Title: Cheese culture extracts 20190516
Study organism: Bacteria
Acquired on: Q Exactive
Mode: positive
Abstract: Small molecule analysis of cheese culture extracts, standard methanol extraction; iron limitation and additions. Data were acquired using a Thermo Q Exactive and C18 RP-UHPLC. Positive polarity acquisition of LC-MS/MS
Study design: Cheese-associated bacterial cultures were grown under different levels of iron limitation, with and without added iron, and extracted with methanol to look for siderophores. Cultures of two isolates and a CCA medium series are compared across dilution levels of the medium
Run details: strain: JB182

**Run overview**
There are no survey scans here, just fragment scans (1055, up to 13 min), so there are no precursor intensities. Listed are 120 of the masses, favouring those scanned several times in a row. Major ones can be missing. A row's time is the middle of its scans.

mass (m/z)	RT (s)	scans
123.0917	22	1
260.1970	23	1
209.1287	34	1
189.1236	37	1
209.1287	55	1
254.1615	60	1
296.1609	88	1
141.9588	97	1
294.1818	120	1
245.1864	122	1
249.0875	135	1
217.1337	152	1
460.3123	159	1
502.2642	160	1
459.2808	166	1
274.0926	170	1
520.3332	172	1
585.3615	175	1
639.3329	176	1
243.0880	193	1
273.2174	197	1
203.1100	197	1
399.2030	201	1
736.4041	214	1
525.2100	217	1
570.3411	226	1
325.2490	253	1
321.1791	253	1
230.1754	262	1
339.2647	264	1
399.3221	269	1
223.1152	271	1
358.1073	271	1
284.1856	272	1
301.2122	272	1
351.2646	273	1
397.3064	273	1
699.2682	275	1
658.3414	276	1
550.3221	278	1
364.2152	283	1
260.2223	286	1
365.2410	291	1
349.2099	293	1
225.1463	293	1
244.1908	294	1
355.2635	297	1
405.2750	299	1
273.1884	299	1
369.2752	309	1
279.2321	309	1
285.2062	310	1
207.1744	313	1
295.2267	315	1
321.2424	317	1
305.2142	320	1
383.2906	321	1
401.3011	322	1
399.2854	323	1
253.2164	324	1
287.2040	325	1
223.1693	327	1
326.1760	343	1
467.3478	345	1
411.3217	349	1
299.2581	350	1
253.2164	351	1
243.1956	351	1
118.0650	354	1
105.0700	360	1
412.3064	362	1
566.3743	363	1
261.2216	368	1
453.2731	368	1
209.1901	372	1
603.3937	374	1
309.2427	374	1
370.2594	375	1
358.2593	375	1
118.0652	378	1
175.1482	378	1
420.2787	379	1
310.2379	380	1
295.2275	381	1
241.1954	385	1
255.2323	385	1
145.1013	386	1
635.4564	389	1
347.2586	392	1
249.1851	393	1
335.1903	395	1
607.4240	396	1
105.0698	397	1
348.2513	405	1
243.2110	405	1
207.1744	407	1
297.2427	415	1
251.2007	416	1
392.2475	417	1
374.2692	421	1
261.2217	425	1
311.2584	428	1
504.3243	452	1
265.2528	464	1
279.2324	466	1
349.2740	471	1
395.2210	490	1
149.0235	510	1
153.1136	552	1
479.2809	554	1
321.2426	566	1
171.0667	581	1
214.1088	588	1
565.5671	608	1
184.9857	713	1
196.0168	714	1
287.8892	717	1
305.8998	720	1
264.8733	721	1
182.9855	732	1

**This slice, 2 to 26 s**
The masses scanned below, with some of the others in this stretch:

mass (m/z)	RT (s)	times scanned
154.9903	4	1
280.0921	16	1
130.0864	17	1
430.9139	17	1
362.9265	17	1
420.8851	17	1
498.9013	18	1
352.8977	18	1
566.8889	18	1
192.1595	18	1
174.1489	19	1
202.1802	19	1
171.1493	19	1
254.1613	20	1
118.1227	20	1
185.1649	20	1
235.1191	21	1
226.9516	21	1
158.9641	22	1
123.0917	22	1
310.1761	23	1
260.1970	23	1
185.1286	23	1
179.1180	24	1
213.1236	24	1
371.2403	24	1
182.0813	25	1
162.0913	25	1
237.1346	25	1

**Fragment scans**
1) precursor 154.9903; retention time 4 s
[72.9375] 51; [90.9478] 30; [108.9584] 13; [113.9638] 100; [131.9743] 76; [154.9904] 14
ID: Likely inorganic or metal-containing ion. (p = 0.80)

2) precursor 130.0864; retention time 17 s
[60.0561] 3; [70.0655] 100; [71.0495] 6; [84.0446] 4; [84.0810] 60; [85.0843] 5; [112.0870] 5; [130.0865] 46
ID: C6H12NO2+; most likely C6H11NO2 as [M+H]+. No structure assigned. (p = 0.87).
Annotated peaks:
70.0655 C4H8N+ (loss of C2H4O2)
71.0495 C4H7O+ (loss of C2H5NO)
84.0810 C5H10N+ (loss of CH2O2)
130.0865 C6H12NO2+ (precursor)

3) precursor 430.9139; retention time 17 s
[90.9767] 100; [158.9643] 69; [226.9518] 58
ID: Likely salt cluster ion. (p = 0.84)

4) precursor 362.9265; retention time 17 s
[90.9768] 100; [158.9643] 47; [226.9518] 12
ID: Likely salt cluster ion. (p = 0.94)

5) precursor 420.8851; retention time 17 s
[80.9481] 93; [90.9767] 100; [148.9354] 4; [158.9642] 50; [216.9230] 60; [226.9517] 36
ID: Likely inorganic or metal-containing ion. (p = 0.80)

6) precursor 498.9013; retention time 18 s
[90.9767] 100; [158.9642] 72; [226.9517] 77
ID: Likely salt cluster ion. (p = 0.96)

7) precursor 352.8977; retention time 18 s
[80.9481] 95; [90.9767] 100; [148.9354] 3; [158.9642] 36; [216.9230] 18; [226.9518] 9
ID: Likely inorganic or metal-containing ion. (p = 0.80)

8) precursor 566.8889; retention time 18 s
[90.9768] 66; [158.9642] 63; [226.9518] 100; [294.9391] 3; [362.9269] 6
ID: Likely salt cluster ion. (p = 0.80)

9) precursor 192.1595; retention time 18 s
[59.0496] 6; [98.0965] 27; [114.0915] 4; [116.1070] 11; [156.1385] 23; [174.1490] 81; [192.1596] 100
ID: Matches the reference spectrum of Triisopropanolamine. Formula C9H21NO3, ion [M+H]+, structure CC(O)CN(CC(C)O)CC(C)O.
Annotated peaks:
59.0496 C3H7O+
98.0965 C6H12N+
114.0915 C6H12NO+
116.1070 C6H14NO+ (loss of C3H8O2)
156.1385 C9H18NO+ (loss of 2 H2O)
174.1490 C9H20NO2+ (loss of H2O)
192.1596 C9H22NO3+ (precursor)

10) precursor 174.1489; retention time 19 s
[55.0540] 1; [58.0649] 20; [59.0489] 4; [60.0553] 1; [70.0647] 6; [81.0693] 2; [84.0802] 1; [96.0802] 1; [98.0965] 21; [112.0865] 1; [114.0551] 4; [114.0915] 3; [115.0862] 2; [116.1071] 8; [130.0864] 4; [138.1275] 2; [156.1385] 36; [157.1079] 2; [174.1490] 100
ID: Elutes with scan 9, and together they fit one molecule, C9H21NO3, as [M+H]+ there and [M+H-H2O]+ here. So this ion is probably C9H20NO2+.
Annotated peaks:
58.0649 C3H8N+
59.0489 C3H7O+
70.0647 C4H8N+
81.0693 C6H9+
98.0965 C6H12N+ (loss of C3H8O2)
114.0915 C6H12NO+ (loss of C3H8O)
116.1071 C6H14NO+ (loss of C3H6O)
130.0864 C6H12NO2+ (loss of C3H8)
138.1275 C9H16N+ (loss of 2 H2O)
156.1385 C9H18NO+ (loss of H2O)
174.1490 C9H20NO2+ (precursor)

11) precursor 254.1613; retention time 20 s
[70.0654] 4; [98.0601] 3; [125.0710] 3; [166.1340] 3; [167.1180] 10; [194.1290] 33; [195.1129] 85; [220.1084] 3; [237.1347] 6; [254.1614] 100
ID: [M+H]+ of C11H19N5O2; a weak lead is Verpacamide A, NC(N)=NCCCC1NC(=O)C2CCCN2C1=O or something close to it. (p = 0.60). Likely class: Carboxylic acids and derivatives.
Annotated peaks:
70.0654 C4H8N+
166.1340 C9H16N3+ (loss of C2H4N2O2)
167.1180 C9H15N2O+ (loss of C2H5N3O)
194.1290 C10H16N3O+ (loss of CH4N2O)
195.1129 C10H15N2O2+ (loss of CH5N3)
237.1347 C11H17N4O2+ (loss of NH3)
254.1614 C11H20N5O2+ (precursor)

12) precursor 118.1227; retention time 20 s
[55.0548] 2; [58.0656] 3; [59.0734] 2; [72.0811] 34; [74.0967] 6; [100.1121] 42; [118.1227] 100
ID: Likely N,N-Diethylethanolamine, CCN(CC)CCO (C6H15NO, [M+H]+). (p = 0.89). Likely class: Organonitrogen compounds.
Candidates for C6H15NO [M+H]+, with the chance of each:
N,N-Diethylethanolamine, CCN(CC)CCO 0.89
something else 0.11
Annotated peaks:
55.0548 C4H7+
58.0656 C3H8N+ (loss of C3H8O)
72.0811 C4H10N+ (loss of C2H6O)
74.0967 C4H12N+ (loss of C2H4O)
100.1121 C6H14N+ (loss of H2O)
118.1227 C6H16NO+ (precursor)

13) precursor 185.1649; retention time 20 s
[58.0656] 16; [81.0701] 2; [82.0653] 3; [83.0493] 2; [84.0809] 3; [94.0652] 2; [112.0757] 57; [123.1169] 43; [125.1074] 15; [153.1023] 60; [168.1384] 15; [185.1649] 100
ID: The ion is C10H21N2O+. (p = 1.00).
Annotated peaks:
58.0656 C3H8N+
81.0701 C6H9+
82.0653 C5H8N+
84.0809 C5H10N+
112.0757 C6H10NO+ (loss of C4H11N)
123.1169 C9H15+ (loss of CH6N2O)
125.1074 C7H13N2+ (loss of C3H8O)
168.1384 C10H18NO+ (loss of NH3)
185.1649 C10H21N2O+ (precursor)

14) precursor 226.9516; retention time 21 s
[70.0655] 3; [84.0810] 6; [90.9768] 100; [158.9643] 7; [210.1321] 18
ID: Likely salt cluster ion. (p = 0.97)

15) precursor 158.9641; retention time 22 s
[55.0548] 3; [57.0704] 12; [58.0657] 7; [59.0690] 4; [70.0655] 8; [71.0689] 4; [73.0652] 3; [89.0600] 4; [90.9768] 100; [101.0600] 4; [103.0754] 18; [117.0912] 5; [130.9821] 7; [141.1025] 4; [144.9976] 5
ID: No formula scored well. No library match.

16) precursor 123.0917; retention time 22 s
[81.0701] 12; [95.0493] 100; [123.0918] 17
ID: The ion is C7H11N2+. This scan alone may not settle the call. Much of the strong signal is not assigned to this ion.

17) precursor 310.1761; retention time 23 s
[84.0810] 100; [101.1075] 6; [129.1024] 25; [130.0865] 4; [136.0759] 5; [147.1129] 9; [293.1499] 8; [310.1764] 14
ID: [M+H]+ of C15H23N3O4; a weak lead is H-Lys-Tyr-OH, NCCCCC(N)C(=O)NC(Cc1ccc(O)cc1)C(=O)O or something close to it. (p = 0.58). Likely class: Carboxylic acids and derivatives.
Annotated peaks:
84.0810 C5H10N+
101.1075 C5H13N2+
129.1024 C6H13N2O+
130.0865 C6H12NO2+
136.0759 C8H10NO+
147.1129 C6H15N2O2+
293.1499 C15H21N2O4+ (loss of NH3)
310.1764 C15H24N3O4+ (precursor)

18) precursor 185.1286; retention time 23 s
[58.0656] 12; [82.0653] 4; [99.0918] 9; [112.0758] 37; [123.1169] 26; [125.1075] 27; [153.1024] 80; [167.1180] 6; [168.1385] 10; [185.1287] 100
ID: The ion is C9H17N2O2+. (p = 0.99).
Annotated peaks:
58.0656 C3H8N+
82.0653 C5H8N+
99.0918 C5H11N2+ (loss of C4H6O2)
112.0758 C6H10NO+ (loss of C3H7NO)
125.1075 C7H13N2+ (loss of C2H4O2)
153.1024 C8H13N2O+ (loss of CH4O)
167.1180 C9H15N2O+ (loss of H2O)
185.1287 C9H17N2O2+ (precursor)

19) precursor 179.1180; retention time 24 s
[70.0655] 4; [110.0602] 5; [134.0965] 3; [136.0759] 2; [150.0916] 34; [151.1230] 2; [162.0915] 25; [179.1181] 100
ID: The ion is C10H15N2O+. (p = 1.00).
Annotated peaks:
70.0655 C4H8N+
110.0602 C6H8NO+ (loss of C4H7N)
134.0965 C9H12N+ (loss of CH3NO)
136.0759 C8H10NO+ (loss of C2H5N)
150.0916 C9H12NO+ (loss of CH3N)
151.1230 C9H15N2+ (loss of CO)
162.0915 C10H12NO+ (loss of NH3)
179.1181 C10H15N2O+ (precursor)

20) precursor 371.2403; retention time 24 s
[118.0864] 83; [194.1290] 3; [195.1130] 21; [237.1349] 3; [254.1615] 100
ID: Small ions: 118.0864 C5H12NO2+. No formula scored well. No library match.

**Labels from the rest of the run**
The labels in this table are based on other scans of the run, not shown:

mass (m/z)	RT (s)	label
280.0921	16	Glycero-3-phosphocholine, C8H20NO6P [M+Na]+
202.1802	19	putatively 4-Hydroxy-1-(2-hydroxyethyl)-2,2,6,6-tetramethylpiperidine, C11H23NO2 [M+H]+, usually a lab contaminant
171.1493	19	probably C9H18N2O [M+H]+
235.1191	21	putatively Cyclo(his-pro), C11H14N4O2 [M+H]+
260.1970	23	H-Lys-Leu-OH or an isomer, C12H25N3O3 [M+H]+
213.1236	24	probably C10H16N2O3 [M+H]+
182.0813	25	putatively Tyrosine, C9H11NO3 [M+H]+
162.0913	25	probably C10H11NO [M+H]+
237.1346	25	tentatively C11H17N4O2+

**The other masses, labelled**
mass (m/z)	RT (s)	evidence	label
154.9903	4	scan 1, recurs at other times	probably an inorganic or metal-containing ion (perhaps background, or a peak's tail)
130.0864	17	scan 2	probably C6H11NO2 [M+H]+
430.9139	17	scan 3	probably a salt cluster ion
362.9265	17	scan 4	probably a salt cluster ion
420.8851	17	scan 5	probably an inorganic or metal-containing ion
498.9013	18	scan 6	probably a salt cluster ion
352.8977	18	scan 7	probably an inorganic or metal-containing ion
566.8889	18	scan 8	probably a salt cluster ion
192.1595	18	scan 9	putatively Triisopropanolamine, C9H21NO3 [M+H]+, usually a lab contaminant
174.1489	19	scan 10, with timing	probably [M+H-H2O]+ of the molecule that gives 192.1595 (putatively Triisopropanolamine), usually a lab contaminant
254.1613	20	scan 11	tentatively Verpacamide A or an isomer, C11H19N5O2 [M+H]+
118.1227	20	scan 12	likely N,N-Diethylethanolamine, C6H15NO [M+H]+, usually a lab contaminant
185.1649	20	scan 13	C10H21N2O+
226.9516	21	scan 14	probably a salt cluster ion
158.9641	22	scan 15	unknown
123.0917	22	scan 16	probably C7H11N2+ (the spectrum may be mixed)
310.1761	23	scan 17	tentatively H-Lys-Tyr-OH or an isomer, C15H23N3O4 [M+H]+
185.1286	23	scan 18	C9H17N2O2+
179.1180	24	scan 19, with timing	probably [M+NH4]+ of the molecule that gives 162.0913 (C10H11NO)
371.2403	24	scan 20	unknown

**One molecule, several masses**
- At 18 s, 2 masses probably come from one molecule, putatively Triisopropanolamine (C9H21NO3), usually a lab contaminant: 192.1595 [M+H]+ and 174.1489 [M+H-H2O]+.
- At 25 s, 2 masses probably come from one molecule, C10H11NO: 162.0913 [M+H]+ and 179.1180 [M+NH4]+.